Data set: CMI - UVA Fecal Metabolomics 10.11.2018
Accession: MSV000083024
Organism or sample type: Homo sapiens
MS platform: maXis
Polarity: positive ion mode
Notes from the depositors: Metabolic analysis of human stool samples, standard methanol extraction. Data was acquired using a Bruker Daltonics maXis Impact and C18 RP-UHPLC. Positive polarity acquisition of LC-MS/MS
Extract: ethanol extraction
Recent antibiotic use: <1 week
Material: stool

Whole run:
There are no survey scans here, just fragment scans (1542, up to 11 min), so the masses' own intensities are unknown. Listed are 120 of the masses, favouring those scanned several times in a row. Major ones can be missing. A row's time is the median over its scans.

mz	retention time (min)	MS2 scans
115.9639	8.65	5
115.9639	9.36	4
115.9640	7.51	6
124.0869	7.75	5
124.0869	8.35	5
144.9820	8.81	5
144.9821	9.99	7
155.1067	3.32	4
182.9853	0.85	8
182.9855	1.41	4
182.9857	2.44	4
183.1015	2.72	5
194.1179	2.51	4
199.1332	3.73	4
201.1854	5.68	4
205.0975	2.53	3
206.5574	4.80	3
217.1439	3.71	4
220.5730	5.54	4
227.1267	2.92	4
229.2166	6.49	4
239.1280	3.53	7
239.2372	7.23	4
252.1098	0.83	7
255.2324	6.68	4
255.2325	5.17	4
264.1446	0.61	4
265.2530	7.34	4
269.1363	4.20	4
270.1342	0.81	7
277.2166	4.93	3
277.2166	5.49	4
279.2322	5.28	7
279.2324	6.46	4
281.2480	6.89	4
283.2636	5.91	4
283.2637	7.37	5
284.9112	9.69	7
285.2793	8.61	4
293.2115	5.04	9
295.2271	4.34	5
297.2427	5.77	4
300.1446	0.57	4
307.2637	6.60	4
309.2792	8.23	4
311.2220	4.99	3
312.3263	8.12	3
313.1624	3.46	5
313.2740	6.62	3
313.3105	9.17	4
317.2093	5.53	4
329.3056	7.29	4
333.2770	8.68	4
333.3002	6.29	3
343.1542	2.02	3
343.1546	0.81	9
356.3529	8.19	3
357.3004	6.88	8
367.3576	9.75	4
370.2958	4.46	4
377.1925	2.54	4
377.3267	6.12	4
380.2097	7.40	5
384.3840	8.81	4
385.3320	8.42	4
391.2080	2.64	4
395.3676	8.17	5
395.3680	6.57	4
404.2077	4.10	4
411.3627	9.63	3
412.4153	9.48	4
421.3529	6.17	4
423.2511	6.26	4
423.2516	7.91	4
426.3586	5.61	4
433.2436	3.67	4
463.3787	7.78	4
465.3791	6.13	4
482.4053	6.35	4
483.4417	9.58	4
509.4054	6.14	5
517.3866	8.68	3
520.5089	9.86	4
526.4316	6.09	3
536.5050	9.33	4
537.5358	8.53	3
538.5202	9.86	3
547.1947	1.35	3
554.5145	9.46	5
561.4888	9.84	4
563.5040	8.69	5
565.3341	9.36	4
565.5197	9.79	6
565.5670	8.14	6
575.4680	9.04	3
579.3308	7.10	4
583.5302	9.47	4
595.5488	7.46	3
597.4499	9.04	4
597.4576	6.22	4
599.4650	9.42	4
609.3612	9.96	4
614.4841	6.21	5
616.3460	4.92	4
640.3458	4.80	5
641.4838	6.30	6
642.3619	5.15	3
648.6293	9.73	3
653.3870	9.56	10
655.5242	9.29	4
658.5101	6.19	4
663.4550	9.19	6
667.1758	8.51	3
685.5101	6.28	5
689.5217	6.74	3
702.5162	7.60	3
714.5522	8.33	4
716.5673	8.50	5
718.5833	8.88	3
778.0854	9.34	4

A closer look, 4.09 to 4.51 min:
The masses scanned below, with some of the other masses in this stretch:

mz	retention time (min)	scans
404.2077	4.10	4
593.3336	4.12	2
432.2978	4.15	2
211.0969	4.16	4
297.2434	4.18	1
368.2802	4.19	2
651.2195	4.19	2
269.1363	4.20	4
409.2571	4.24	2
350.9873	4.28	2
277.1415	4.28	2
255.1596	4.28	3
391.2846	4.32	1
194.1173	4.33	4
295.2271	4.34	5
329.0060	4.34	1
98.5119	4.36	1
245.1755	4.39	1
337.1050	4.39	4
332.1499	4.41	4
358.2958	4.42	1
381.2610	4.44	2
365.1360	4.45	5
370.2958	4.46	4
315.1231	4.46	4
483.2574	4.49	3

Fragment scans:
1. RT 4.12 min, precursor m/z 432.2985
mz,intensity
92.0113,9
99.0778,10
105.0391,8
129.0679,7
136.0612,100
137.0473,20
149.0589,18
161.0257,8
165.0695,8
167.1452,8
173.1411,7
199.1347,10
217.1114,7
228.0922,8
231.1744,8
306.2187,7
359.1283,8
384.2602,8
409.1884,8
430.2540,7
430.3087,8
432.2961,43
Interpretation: Likely formula C23H37N5O3 ([M+H]+, ion C23H38N5O3+). This scan alone may not settle the call. (p = 0.71).
Structure candidates for C23H37N5O3 [M+H]+, most likely first:
- O=C(O)CCCCCCCCCCCCCCCCC(=O)Nc1ncnc2nc[nH]c12 (in silico), p=0.07
- 9-(6-aminopurin-9-yl)-8-oxooctadecanoic acid, CCCCCCCCCC(C(=O)CCCCCCC(=O)O)n1cnc2c(N)ncnc21, p=0.04
- CCCCCCCCCCCCC(=O)Nc1ncnc2c1ncn2C1CCC(CO)O1, p=0.04
- 10-(6-aminopurin-9-yl)-8-oxooctadecanoic acid, CCCCCCCCC(CC(=O)CCCCCCC(=O)O)n1cnc2c(N)ncnc21, p=0.03
- not listed, p=0.82
Fragment ions:
- 136.0612 = C5H6N5+
- 137.0473 = C7H7NO2+•
- 149.0589 = C9H9O2+
- 165.0695 = C13H9+
- 231.1744 = C16H23O+
- 432.2961 = C23H38N5O3+ precursor

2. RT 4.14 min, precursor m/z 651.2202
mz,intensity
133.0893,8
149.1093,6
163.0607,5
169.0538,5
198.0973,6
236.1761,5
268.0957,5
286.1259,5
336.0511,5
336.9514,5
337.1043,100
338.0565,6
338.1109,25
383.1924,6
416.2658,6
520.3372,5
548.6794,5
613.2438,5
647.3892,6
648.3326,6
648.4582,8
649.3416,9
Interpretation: Best ion formula, uncertain: C36H36NaO10+. This scan alone may not settle the call. (p = 0.80).
Fragment ions:
- 163.0607 = C6H11O5+
- 337.1043 = C18H18NaO5+

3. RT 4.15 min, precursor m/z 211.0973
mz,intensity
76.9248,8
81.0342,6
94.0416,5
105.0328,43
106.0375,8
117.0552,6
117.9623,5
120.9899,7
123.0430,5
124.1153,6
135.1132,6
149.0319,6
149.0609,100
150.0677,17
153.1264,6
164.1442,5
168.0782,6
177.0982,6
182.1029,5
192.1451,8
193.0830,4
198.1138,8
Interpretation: Ion formula C11H15O4+; adduct and structure open. This scan alone may not settle the call.

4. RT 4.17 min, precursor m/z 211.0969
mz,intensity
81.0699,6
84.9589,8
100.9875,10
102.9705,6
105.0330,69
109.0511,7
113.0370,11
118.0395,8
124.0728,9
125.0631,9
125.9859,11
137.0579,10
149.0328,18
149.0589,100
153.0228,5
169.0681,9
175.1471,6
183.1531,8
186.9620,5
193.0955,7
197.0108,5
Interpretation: Likely 2-(2-Hydroxyethoxy)ethyl benzoate, O=C(OCCOCCO)c1ccccc1 (C11H14O4, [M+H]+). (p = 0.77). Class: Benzene and substituted derivatives. This scan alone may not settle the call.
Structure candidates for C11H14O4 [M+H]+, most likely first:
- 2-(2-Hydroxyethoxy)ethyl benzoate, O=C(OCCOCCO)c1ccccc1, p=0.77
- not listed, p=0.23
Fragment ions:
- 81.0699 = C6H9+
- 100.9875 = C3HO4+
- 105.0330 = C7H5O+ benzoyl
- 149.0589 = C9H9O2+ (*CCOC(=O)c1ccccc1)

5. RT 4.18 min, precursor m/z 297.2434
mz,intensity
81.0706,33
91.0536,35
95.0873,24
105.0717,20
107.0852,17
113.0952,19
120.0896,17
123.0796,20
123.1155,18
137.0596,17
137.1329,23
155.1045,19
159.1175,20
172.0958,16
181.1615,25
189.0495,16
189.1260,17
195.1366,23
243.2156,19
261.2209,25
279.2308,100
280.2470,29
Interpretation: Best ion formula, uncertain: C18H33O3+.

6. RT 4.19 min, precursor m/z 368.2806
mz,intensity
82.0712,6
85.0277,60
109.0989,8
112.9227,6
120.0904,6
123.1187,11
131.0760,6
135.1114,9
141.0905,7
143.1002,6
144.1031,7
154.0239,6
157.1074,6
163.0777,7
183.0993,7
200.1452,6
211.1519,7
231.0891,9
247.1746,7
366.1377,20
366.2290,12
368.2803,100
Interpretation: Ion formula C21H38NO4+; adduct and structure open. This scan alone may not settle the call.

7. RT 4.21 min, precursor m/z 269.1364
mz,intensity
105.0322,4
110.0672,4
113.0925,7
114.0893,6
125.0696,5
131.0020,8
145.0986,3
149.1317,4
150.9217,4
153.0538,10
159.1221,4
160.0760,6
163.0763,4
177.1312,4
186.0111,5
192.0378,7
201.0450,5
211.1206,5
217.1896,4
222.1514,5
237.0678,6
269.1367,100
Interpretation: Best ion formula, uncertain: C12H22NaO5+. Another ion of the same compound would help confirm this.

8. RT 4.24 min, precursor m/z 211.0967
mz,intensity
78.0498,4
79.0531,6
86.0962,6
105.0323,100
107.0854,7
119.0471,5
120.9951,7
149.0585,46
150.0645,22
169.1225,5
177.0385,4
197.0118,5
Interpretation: Ion formula C11H15O4+; adduct and structure open. This scan alone may not settle the call.

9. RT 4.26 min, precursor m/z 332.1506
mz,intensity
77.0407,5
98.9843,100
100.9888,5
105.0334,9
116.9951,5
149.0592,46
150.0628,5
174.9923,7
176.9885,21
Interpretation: Ion formula C18H22NO5+; adduct and structure open. Some main peaks are unassigned, so the spectrum may be mixed.

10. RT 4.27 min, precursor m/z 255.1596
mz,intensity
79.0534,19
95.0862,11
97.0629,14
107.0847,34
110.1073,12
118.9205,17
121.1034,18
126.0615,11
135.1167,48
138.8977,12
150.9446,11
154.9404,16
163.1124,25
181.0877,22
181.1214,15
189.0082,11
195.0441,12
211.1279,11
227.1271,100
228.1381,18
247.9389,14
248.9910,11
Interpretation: Likely formula C14H22O4 ([M+H]+, ion C14H23O4+). (p = 0.80).
Structure candidates for C14H22O4 [M+H]+, most likely first:
- CCOC(=O)CC1(C)CCC2C1C(=O)OC2(C)C, p=0.22
- CCOC(=O)CCC12CCC(C(=O)O)(CC1)CC2, p=0.12
- not listed, p=0.66
Fragment ions:
- 79.0534 = C6H7+
- 95.0862 = C7H11+
- 107.0847 = C8H11+
- 135.1167 = C10H15+
- 163.1124 = C11H15O+ (loss of C3H8O3)
- 181.1214 = C11H17O2+ (loss of C3H6O2)
- 227.1271 = C12H19O4+ (loss of C2H4)

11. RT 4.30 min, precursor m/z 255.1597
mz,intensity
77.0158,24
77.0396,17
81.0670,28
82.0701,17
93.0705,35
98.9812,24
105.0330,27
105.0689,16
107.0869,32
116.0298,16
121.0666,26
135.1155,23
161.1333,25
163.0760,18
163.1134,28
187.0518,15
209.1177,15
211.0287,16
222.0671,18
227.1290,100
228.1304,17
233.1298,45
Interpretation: Ion formula C14H23O4+; adduct and structure open. This scan alone may not settle the call. Some main peaks are unassigned, so the spectrum may be mixed.

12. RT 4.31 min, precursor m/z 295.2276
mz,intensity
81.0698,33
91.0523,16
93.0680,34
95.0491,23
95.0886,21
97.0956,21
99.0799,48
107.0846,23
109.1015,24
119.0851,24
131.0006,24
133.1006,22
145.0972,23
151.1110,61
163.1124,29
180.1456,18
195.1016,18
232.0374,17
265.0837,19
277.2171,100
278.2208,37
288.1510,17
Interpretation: Ion formula C18H31O3+; adduct and structure open. Some main peaks are unassigned, so the spectrum may be mixed.

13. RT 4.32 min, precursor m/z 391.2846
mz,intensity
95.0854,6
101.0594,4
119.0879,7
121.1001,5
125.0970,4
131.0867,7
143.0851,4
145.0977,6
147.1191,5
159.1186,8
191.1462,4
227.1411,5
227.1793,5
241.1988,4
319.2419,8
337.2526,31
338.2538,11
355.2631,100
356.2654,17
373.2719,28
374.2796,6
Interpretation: [M+H]+ of C24H38O4; a weak lead is 3a,7k-chenodeoxy-cholic-acid, CC(CCC(=O)O)C1CCC2C3C(=O)CC4CC(O)CCC4(C)C3CCC12C or something close to it. (p = 0.65). Class: Steroids and steroid derivatives.
Structure candidates, most likely first:
- 3a,7k-chenodeoxy-cholic-acid, CC(CCC(=O)O)C1CCC2C3C(=O)CC4CC(O)CCC4(C)C3CCC12C as [M+H]+, p=0.30
- 3beta-Hydroxy-11-oxo-5beta-cholan-24-oic Acid, CC(CCC(=O)O)C1CCC2C3CCC4CC(O)CCC4(C)C3C(=O)CC12C as [M+H]+, p=0.09
- CC(CCC(=O)O)C1CCC2C3CC(=O)C4CC(O)CCC4(C)C3CCC12C as [M+H]+, p=0.08
- 6a,12a-Dihydroxylithocholic acid, CC(CCC(=O)O)C1CCC2C3CC(O)C4CC(O)CCC4(C)C3CC(O)C12C as [M+H-H2O]+, p=0.05
- CC(CCC(=O)O)C1CCC2C3CCC4CCCCC4(C)C3C(=O)C(O)C12C as [M+H]+, p=0.03
- not listed, p=0.45
Fragment ions:
- 95.0854 = C7H11+
- 101.0594 = C5H9O2+
- 125.0970 = C8H13O+
- 143.0851 = C11H11+
- 227.1793 = C17H23+
- 319.2419 = C24H31+
- 337.2526 = C24H33O+ (loss of 3 H2O)
- 355.2631 = C24H35O2+ (loss of 2 H2O)

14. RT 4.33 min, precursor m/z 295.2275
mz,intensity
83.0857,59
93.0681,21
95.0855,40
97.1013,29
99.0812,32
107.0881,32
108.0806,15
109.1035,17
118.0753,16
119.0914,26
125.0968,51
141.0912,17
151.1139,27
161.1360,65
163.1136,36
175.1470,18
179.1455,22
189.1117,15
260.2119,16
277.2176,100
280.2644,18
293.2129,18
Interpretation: Ion formula C18H31O3+; adduct and structure open.

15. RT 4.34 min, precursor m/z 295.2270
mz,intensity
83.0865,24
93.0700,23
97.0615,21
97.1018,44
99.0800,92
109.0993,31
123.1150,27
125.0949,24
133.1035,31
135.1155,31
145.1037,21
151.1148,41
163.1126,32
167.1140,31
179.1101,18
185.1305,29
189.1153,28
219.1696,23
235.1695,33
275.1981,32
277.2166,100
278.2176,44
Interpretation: Ion formula C18H31O3+; adduct and structure open. Some main peaks are unassigned, so the spectrum may be mixed.

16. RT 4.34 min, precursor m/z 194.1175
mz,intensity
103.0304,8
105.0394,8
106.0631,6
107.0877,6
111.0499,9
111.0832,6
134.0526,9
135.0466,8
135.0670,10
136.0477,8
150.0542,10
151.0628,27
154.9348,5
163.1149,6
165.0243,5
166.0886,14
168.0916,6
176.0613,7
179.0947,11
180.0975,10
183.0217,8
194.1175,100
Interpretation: Likely formula C11H15NO2 ([M+H]+, ion C11H16NO2+).

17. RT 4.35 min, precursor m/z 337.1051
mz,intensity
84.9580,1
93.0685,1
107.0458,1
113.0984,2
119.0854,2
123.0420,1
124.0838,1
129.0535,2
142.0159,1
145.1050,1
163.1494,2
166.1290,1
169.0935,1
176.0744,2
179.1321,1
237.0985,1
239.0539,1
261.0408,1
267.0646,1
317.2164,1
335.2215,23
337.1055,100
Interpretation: Ion formula C18H18NaO5+; adduct and structure open. Another ion of the same compound would help confirm this.

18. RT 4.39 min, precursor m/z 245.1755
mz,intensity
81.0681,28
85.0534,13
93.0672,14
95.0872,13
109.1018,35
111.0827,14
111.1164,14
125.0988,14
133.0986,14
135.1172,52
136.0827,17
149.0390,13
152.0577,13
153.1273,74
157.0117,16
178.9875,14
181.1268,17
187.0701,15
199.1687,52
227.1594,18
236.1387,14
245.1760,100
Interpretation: Best ion formula, uncertain: C13H25O4+.

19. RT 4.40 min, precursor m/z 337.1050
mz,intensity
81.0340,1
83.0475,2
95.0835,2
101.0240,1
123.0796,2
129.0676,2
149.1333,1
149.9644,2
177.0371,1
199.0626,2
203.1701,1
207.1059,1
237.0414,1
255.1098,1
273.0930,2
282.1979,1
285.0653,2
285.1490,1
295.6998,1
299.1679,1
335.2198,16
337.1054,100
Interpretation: Ion formula C18H18NaO5+; adduct and structure open. Another ion of the same compound would help confirm this.

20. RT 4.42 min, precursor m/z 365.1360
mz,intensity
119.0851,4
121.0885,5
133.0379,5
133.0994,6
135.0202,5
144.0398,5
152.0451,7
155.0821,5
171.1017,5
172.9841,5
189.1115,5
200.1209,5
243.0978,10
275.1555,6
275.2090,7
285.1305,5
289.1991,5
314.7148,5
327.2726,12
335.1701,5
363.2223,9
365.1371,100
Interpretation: Best ion formula, uncertain: C20H22NaO5+. This scan alone may not settle the call.

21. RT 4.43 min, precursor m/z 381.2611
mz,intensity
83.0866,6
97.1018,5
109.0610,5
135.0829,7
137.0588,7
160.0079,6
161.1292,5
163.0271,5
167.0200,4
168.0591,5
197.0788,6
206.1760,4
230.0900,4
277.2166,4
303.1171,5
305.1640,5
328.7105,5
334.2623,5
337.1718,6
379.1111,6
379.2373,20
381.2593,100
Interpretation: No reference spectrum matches. No confident formula.

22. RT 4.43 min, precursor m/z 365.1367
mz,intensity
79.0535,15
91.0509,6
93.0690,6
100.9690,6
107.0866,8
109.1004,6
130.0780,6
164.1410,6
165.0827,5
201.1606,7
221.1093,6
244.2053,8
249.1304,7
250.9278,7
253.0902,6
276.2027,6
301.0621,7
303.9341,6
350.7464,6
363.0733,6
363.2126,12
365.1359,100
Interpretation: Best ion formula, uncertain: C20H22NaO5+. This scan alone may not settle the call.

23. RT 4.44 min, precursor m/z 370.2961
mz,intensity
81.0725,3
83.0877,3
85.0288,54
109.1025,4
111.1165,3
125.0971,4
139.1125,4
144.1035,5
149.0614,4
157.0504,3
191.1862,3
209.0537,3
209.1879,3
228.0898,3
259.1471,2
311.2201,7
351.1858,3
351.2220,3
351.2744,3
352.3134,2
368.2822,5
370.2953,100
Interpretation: Best ion formula, uncertain: C21H40NO4+. (p = 0.84).
Fragment ions:
- 85.0288 = C4H5O2+
- 111.1165 = C8H15+
- 139.1125 = C9H15O+
- 157.0504 = C7H9O4+
- 370.2953 = C21H40NO4+ precursor

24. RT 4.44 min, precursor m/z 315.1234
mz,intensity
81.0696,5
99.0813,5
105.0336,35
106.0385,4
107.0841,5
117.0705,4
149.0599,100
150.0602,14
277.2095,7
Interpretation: Likely Diethylene glycol dibenzoate, O=C(OCCOCCOC(=O)c1ccccc1)c1ccccc1 (C18H18O5, [M+H]+). This scan alone may not settle the call. (p = 0.75).
Structure candidates for C18H18O5 [M+H]+, most likely first:
- Diethylene glycol dibenzoate, O=C(OCCOCCOC(=O)c1ccccc1)c1ccccc1, p=0.75
- not listed, p=0.25
Fragment ions:
- 81.0696 = C6H9+
- 99.0813 = C6H11O+
- 105.0336 = C7H5O+ benzoyl
- 117.0705 = C9H9+
- 149.0599 = C9H9O2+ (*CCOC(=O)c1ccccc1)

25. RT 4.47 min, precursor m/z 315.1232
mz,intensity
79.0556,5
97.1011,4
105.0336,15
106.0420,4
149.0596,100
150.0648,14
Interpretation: Likely formula C18H18O5 ([M+H]+, ion C18H19O5+). This scan alone may not settle the call. (p = 0.75).
Structure candidates for C18H18O5 [M+H]+, most likely first:
- Diethylene glycol dibenzoate, O=C(OCCOCCOC(=O)c1ccccc1)c1ccccc1, p=0.31
- not listed, p=0.69
Fragment ions:
- 97.1011 = C7H13+
- 105.0336 = C7H5O+
- 149.0596 = C9H9O2+

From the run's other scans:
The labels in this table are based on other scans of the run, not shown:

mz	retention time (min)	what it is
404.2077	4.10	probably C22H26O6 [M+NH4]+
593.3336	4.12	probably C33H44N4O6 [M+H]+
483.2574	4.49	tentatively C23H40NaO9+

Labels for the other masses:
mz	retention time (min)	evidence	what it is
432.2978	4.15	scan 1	probably C23H37N5O3 [M+H]+
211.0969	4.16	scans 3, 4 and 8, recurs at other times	likely 2-(2-Hydroxyethoxy)ethyl benzoate, C11H14O4 [M+H]+, usually a lab contaminant (perhaps background, or a peak's tail)
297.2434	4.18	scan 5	tentatively C18H33O3+
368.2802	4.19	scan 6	probably C21H38NO4+
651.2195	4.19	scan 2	tentatively C36H36NaO10+
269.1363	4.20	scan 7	tentatively C12H22NaO5+
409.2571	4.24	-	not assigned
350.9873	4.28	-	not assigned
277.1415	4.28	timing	probably [M+Na]+ of the molecule that gives 255.1596 (C14H22O4)
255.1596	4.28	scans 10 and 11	probably C14H22O4 [M+H]+
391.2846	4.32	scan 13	tentatively 3a,7k-chenodeoxy-cholic-acid or an isomer, C24H38O4 [M+H]+
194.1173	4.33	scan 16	probably C11H15NO2 [M+H]+
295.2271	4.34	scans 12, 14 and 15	probably C18H31O3+ (the spectrum may be mixed)
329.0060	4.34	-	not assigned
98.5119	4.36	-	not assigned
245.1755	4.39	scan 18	tentatively C13H25O4+
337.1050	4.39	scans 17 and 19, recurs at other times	probably C18H18NaO5+ (perhaps background, or a peak's tail)
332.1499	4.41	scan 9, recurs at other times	probably C18H22NO5+ (the spectrum may be mixed) (perhaps background, or a peak's tail)
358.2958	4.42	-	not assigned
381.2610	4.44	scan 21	not assigned
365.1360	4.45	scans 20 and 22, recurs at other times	tentatively C20H22NaO5+ (perhaps background, or a peak's tail)
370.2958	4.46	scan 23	tentatively C21H40NO4+
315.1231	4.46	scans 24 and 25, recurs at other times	likely Diethylene glycol dibenzoate, C18H18O5 [M+H]+, usually a lab contaminant (perhaps background, or a peak's tail)

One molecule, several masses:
- At 4.28 min, 2 masses probably come from one molecule, C14H22O4: 255.1596 [M+H]+ and 277.1415 [M+Na]+.